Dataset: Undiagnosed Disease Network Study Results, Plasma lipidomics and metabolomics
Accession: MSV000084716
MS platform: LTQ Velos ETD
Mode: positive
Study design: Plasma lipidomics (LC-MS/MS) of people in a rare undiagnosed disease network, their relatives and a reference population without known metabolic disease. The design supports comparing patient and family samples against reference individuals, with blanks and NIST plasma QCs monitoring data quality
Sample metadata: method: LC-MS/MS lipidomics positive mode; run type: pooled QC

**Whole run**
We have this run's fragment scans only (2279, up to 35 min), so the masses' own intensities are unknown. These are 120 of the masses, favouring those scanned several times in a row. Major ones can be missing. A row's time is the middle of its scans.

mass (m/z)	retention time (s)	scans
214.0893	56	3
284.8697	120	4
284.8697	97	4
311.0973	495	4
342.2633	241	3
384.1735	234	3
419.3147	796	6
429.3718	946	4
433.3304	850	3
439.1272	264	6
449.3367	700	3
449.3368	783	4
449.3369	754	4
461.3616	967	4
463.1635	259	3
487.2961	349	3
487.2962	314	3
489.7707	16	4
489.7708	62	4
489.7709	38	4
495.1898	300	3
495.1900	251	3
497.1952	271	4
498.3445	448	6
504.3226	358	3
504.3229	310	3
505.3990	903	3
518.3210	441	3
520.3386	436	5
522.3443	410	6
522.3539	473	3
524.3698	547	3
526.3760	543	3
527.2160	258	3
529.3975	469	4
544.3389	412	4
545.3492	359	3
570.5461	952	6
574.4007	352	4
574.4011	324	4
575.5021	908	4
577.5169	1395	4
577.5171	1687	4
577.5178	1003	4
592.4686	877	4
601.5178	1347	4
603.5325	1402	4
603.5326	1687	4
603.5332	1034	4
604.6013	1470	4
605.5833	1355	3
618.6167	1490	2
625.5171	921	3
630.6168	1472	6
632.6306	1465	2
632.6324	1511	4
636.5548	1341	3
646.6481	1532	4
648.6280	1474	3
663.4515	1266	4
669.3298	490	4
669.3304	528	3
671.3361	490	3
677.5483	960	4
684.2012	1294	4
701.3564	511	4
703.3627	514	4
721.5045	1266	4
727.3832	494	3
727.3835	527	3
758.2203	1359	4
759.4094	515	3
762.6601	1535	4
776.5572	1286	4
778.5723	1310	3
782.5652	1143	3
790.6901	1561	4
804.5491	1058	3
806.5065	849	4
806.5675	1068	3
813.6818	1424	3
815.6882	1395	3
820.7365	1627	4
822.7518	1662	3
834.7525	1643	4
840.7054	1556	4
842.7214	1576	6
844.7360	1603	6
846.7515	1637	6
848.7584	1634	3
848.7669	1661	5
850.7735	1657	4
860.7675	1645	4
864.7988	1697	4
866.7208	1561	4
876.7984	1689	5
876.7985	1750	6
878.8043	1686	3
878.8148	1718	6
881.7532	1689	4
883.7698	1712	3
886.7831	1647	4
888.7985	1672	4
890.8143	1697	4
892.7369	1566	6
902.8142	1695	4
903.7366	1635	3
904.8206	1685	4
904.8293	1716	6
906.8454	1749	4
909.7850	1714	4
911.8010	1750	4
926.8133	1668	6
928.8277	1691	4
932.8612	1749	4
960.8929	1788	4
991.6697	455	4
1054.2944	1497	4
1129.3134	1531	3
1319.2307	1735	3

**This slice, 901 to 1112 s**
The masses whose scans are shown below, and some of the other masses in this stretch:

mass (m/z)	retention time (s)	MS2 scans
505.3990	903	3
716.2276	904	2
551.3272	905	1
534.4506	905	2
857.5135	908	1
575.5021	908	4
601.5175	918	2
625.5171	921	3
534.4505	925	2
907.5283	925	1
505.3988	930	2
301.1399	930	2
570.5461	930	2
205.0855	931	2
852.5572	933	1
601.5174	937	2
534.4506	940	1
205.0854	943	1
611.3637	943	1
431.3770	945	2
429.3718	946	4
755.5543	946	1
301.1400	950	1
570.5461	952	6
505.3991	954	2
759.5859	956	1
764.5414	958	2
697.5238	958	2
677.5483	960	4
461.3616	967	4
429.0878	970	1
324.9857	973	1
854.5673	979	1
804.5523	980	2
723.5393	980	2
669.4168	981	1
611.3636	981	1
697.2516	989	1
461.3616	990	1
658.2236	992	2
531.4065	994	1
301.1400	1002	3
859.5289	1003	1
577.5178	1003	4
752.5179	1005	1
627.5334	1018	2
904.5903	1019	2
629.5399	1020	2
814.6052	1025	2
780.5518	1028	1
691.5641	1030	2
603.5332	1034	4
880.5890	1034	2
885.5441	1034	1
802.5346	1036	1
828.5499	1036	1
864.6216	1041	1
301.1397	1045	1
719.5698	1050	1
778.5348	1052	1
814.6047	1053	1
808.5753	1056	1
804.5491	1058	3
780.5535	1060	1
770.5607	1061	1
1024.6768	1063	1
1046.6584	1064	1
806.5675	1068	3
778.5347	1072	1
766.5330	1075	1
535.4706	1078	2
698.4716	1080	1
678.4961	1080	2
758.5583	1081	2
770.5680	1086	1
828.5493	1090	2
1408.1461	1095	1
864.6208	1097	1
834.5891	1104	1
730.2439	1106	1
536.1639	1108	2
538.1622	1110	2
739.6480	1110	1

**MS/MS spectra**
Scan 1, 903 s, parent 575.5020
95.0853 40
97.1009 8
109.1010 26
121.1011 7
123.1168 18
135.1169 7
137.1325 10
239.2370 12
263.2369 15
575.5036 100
Composition C37H67O4+; not identified further. Class: Glycerolipids.
Peaks:
95.0853 C7H11+
97.1009 C7H13+
109.1010 C8H13+
121.1011 C9H13+
123.1168 C9H15+
135.1169 C10H15+
137.1325 C10H17+
239.2370 C16H31O+
263.2369 C18H31O+
575.5036 C37H67O4+ (precursor)

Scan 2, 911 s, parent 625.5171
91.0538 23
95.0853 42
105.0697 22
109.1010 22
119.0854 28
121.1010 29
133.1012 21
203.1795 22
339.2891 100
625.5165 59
Ion C41H69O4+, likely [M+H-H2O]+ of C41H70O5; structure open. Class: Glycerolipids.
Peaks:
91.0538 C7H7+
95.0853 C7H11+
105.0697 C8H9+
109.1010 C8H13+
119.0854 C9H11+
121.1010 C9H13+
133.1012 C10H13+
203.1795 C15H23+
339.2891 C21H39O3+
625.5165 C41H69O4+ (precursor)

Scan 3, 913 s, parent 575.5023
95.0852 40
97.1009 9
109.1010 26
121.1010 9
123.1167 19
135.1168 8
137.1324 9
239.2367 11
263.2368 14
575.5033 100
Composition C37H67O4+; not identified further. Class: Glycerolipids.
Peaks:
95.0852 C7H11+
97.1009 C7H13+
109.1010 C8H13+
121.1010 C9H13+
123.1167 C9H15+
135.1168 C10H15+
137.1324 C10H17+
239.2367 C16H31O+
263.2368 C18H31O+
575.5033 C37H67O4+ (precursor)

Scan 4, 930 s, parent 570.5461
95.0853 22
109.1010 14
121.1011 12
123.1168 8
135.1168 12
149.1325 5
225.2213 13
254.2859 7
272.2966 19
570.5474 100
Fragments with one fitting formula: 149.1325 C11H17+, 135.1168 C10H15+, 123.1168 C9H15+, 121.1011 C9H13+, 109.1010 C8H13+, 95.0853 C7H11+. Formula: undetermined. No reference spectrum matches.

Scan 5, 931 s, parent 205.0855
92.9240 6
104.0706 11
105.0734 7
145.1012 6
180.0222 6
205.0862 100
Composition C12H13O3+; not identified further. A better scan would help confirm this.

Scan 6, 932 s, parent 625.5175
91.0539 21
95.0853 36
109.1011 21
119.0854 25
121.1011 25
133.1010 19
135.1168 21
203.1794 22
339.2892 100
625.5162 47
Ion C41H69O4+, likely [M+H-H2O]+ of C41H70O5; structure open. Class: Glycerolipids.
Peaks:
91.0539 C7H7+
95.0853 C7H11+
109.1011 C8H13+
119.0854 C9H11+
121.1011 C9H13+
133.1010 C10H13+
135.1168 C10H15+
203.1794 C15H23+
339.2892 C21H39O3+
625.5162 C41H69O4+ (precursor)

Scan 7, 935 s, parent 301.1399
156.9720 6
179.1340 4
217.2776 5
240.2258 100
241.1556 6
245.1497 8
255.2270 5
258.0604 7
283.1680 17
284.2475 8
Best ion formula, uncertain: C16H22NaO4+. A better scan would help confirm this.

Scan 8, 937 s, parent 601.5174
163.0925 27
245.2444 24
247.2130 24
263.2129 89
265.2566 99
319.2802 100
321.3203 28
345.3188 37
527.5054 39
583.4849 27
Best ion formula, uncertain: C39H69O4+. A better scan would help confirm this. Some main peaks are unassigned, so the spectrum may be mixed.

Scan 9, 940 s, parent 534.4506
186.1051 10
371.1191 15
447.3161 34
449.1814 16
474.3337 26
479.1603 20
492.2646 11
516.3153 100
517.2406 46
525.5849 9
Best ion formula, uncertain: C33H60NO4+. A better scan would help confirm this. Some main peaks are unassigned, so the spectrum may be mixed.

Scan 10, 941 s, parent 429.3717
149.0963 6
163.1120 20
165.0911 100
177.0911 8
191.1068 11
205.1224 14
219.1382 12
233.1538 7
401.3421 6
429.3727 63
Composition C29H49O2+; not identified further. Class: Prenol lipids.
Peaks:
149.0963 C10H13O+
163.1120 C11H15O+
165.0911 C10H13O2+
177.0911 C11H13O2+
191.1068 C12H15O2+
205.1224 C13H17O2+
219.1382 C14H19O2+
233.1538 C15H21O2+
401.3421 C27H45O2+ loss of C2H4
429.3727 C29H49O2+ (precursor)

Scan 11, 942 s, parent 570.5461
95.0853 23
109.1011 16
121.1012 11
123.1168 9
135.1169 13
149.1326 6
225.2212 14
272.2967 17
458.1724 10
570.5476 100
Fragments with one fitting formula: 149.1326 C11H17+, 135.1169 C10H15+, 123.1168 C9H15+, 121.1012 C9H13+, 109.1011 C8H13+, 95.0853 C7H11+. Formula: undetermined. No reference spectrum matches.

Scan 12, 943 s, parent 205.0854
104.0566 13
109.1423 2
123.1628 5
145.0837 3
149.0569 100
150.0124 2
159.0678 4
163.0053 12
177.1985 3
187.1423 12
Best ion formula, uncertain: C12H13O3+. A better scan would help confirm this. Some main peaks are unassigned, so the spectrum may be mixed.

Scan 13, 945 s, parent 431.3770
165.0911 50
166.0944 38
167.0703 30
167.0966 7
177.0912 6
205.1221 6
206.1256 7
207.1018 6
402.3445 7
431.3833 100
Formula: undetermined. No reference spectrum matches.

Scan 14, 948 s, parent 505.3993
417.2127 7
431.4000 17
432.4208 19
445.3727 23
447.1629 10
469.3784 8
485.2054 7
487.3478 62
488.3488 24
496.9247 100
Best ion formula, uncertain: C30H53N2O4+. A better scan would help confirm this. Some main peaks are unassigned, so the spectrum may be mixed.

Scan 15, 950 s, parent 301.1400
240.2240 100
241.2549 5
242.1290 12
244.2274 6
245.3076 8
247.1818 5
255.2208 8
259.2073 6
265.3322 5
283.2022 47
Best ion formula, uncertain: C16H22NaO4+. A better scan would help confirm this.

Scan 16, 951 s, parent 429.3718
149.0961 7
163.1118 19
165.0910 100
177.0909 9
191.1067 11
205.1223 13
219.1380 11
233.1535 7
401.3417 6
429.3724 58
Composition C29H49O2+; not identified further. Class: Prenol lipids.
Peaks:
149.0961 C10H13O+
163.1118 C11H15O+
165.0910 C10H13O2+
177.0909 C11H13O2+
191.1067 C12H15O2+
205.1223 C13H17O2+
219.1380 C14H19O2+
233.1535 C15H21O2+
401.3417 C27H45O2+ loss of C2H4
429.3724 C29H49O2+ (precursor)

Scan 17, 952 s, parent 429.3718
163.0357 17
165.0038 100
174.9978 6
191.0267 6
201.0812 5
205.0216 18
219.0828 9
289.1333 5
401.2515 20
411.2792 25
Composition C29H49O2+; not identified further. A better scan would help confirm this. Some main peaks are unassigned, so the spectrum may be mixed.

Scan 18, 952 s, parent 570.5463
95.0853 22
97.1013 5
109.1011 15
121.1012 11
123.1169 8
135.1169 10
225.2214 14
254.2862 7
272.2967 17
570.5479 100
Fragments with one fitting formula: 135.1169 C10H15+, 123.1169 C9H15+, 121.1012 C9H13+, 109.1011 C8H13+, 97.1013 C7H13+, 95.0853 C7H11+. Formula: undetermined. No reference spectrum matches.

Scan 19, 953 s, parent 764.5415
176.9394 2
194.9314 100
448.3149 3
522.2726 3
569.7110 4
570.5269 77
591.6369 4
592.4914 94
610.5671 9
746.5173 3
Best ion formula, uncertain: C40H79NO10P+. A better scan would help confirm this.
Peaks:
194.9314 C3O8P+
592.4914 C36H66NO5+

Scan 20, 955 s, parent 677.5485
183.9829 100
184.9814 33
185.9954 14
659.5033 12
Reads as inorganic or metal-containing ion.

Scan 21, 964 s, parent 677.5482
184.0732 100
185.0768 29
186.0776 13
Best ion formula, uncertain: C37H76N2O6P+. What was isolated is the M+2 isotope of that ion.

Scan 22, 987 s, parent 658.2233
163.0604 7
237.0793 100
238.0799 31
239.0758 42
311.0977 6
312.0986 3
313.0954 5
Formula candidates: C40H36NO6S+ 0.27. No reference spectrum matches.

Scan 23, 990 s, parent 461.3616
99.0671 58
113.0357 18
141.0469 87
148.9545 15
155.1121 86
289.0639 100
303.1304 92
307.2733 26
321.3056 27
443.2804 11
Best ion formula, uncertain: C29H49O4+. A better scan would help confirm this. Some main peaks are unassigned, so the spectrum may be mixed.

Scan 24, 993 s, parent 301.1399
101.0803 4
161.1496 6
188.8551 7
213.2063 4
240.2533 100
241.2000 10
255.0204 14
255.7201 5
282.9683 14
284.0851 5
Best ion formula, uncertain: C16H22NaO4+. A better scan would help confirm this.

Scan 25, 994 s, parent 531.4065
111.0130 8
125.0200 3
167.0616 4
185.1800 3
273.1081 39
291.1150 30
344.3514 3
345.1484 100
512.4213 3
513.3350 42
Best ion formula, uncertain: C30H59O5S+. A better scan would help confirm this. Some main peaks are unassigned, so the spectrum may be mixed.

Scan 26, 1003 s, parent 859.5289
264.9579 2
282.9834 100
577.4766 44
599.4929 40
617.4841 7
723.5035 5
Best ion formula, uncertain: C45H80O13P+.
Peaks:
282.9834 C7H8O10P+
723.5035 C41H71O10+

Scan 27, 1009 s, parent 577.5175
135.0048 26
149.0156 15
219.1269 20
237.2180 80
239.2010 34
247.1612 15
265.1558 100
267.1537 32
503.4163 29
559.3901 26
Composition C37H69O4+; not identified further. A better scan would help confirm this. Some main peaks are unassigned, so the spectrum may be mixed.

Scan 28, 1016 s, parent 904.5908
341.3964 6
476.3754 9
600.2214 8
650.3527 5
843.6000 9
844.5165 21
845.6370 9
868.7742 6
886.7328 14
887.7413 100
Best ion formula, uncertain: C47H87NO13P+. A better scan would help confirm this. Some main peaks are unassigned, so the spectrum may be mixed.

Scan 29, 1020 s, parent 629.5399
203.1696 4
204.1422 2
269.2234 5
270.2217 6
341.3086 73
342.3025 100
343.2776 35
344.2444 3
Best ion formula, uncertain: C41H71O4+. What was isolated is the M+2 isotope of that ion.

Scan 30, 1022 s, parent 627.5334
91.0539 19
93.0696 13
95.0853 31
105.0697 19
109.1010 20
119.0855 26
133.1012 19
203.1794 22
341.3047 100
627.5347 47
Best ion formula, uncertain: C41H71O4+.
Peaks:
91.0539 C7H7+
93.0696 C7H9+
95.0853 C7H11+
105.0697 C8H9+
109.1010 C8H13+
119.0855 C9H11+
133.1012 C10H13+
203.1794 C15H23+
341.3047 C21H41O3+
627.5347 C41H71O4+ (precursor)

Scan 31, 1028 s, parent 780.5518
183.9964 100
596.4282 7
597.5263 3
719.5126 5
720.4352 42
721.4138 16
Best ion formula, uncertain: C44H79NO8P+.

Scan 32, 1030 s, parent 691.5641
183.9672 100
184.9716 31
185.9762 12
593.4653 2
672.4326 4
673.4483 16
Reads as inorganic or metal-containing ion.

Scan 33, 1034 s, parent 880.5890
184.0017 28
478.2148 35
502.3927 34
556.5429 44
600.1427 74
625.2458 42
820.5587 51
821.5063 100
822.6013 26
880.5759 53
Best ion formula, uncertain: C45H87NO13P+. A better scan would help confirm this.

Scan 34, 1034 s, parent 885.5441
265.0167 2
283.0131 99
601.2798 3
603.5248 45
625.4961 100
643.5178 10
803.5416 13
Ion C45H83NaO13P+, likely [M+Na]+ of C45H83O13P; structure open. Class: Glycerophospholipids.

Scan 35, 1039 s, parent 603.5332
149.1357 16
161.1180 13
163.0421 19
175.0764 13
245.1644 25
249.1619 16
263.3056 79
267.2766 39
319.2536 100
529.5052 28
Best ion formula, uncertain: C39H71O4+. A better scan would help confirm this. Some main peaks are unassigned, so the spectrum may be mixed.

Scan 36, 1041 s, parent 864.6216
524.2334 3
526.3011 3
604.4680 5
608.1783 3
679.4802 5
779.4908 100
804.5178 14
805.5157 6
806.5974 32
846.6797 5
Best ion formula, uncertain: C46H90NO11S+. A better scan would help confirm this. Some main peaks are unassigned, so the spectrum may be mixed.

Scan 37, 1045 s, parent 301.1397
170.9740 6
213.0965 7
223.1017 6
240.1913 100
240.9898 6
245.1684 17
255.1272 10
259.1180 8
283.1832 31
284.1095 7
Composition C16H22NaO4+; not identified further. This ion alone may not settle the call.

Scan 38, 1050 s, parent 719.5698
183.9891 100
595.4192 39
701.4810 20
Best ion formula, uncertain: C39H80N2O7P+. A better scan would help confirm this.

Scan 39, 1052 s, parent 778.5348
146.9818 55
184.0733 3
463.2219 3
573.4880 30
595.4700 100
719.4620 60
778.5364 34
Best ion formula, uncertain: C42H78NNaO8P+. Class: Glycerophospholipids.
Peaks:
146.9818 C2H5NaO4P+
573.4880 C37H65O4+
719.4620 C39H69NaO8P+ loss of C3H9N
778.5364 C42H78NNaO8P+ (precursor)

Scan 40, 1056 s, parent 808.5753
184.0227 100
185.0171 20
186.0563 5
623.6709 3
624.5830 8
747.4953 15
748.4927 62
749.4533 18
Best ion formula, uncertain: C46H81NO8P+. What was isolated is the M+2 isotope of that ion.

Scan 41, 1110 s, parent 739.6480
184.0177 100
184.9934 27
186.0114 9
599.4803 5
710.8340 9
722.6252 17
Formula candidates: C43H87N4O3S+ 0.10. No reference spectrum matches.

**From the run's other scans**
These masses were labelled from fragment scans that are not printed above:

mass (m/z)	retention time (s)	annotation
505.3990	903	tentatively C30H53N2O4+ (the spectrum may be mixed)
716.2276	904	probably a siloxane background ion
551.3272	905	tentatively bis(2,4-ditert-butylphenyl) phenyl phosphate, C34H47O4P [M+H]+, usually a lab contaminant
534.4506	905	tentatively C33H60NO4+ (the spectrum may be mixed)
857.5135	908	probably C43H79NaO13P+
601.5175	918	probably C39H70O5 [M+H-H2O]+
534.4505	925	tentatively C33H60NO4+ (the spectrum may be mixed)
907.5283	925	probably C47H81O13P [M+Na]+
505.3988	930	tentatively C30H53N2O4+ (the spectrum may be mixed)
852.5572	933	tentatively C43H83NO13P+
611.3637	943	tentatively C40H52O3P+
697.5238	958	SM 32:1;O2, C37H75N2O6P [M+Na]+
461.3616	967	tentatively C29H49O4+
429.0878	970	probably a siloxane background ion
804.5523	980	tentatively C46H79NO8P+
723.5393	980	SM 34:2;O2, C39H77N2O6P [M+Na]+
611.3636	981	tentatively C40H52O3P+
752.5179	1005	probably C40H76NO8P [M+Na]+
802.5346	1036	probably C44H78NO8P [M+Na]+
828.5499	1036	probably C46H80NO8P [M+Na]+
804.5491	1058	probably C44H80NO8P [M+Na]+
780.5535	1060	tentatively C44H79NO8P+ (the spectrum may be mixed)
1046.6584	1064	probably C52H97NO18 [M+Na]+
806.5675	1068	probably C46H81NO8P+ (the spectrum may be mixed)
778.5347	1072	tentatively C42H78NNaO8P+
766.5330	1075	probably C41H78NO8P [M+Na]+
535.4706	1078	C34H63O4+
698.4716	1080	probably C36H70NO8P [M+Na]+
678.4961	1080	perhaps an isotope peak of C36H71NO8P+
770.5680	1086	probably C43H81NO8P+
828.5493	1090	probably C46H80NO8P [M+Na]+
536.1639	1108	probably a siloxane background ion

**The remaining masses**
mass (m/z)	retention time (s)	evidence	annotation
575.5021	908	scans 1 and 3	C37H67O4+
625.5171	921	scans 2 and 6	probably C41H70O5 [M+H-H2O]+
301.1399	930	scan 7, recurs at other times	tentatively C16H22NaO4+ (perhaps background, or a peak's tail)
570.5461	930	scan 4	unknown
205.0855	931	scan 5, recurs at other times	probably C12H13O3+ (perhaps background, or a peak's tail)
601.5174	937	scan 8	tentatively C39H69O4+ (the spectrum may be mixed)
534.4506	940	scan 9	tentatively C33H60NO4+ (the spectrum may be mixed)
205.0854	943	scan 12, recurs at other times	tentatively C12H13O3+ (the spectrum may be mixed) (perhaps background, or a peak's tail)
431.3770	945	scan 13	unknown
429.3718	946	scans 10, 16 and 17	C29H49O2+
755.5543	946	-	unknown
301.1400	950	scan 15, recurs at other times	tentatively C16H22NaO4+ (perhaps background, or a peak's tail)
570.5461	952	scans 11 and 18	unknown
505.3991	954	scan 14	tentatively C30H53N2O4+ (the spectrum may be mixed)
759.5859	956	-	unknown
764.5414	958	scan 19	tentatively C40H79NO10P+
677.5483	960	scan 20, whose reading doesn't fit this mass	unknown
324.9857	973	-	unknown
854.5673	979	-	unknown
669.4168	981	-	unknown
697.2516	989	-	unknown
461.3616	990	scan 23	tentatively C29H49O4+ (the spectrum may be mixed)
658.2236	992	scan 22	unknown
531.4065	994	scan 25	tentatively C30H59O5S+ (the spectrum may be mixed)
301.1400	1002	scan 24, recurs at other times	tentatively C16H22NaO4+ (perhaps background, or a peak's tail)
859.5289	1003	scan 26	tentatively C45H80O13P+
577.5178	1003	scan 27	probably C37H69O4+ (the spectrum may be mixed)
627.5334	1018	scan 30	tentatively C41H71O4+
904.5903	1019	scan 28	tentatively C47H87NO13P+ (the spectrum may be mixed)
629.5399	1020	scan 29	perhaps an isotope peak of C41H71O4+
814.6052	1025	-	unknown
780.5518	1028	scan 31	tentatively C44H79NO8P+
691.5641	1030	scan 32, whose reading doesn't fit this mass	unknown
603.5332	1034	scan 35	tentatively C39H71O4+ (the spectrum may be mixed)
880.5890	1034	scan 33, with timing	probably [M+NH4]+ of the molecule that gives 885.5441 (C45H83O13P)
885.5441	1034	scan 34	probably C45H83O13P [M+Na]+
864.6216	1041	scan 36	tentatively C46H90NO11S+ (the spectrum may be mixed)
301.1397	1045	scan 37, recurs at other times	probably C16H22NaO4+ (perhaps background, or a peak's tail)
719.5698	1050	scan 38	tentatively C39H80N2O7P+
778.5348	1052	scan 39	tentatively C42H78NNaO8P+
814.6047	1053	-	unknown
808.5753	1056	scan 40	perhaps an isotope peak of C46H81NO8P+
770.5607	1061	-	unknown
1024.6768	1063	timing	probably [M+H]+ of the molecule that gives 1046.6584 (C52H97NO18)
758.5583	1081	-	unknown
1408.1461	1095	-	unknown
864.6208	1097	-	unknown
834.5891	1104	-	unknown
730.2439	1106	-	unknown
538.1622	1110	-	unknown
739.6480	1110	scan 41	unknown

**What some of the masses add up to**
- At 1034 s, 2 masses probably come from one molecule, C45H83O13P: 885.5441 [M+Na]+ and 880.5890 [M+NH4]+.
- At 1064 s, 2 masses probably come from one molecule, C52H97NO18: 1046.6584 [M+Na]+ and 1024.6768 [M+H]+.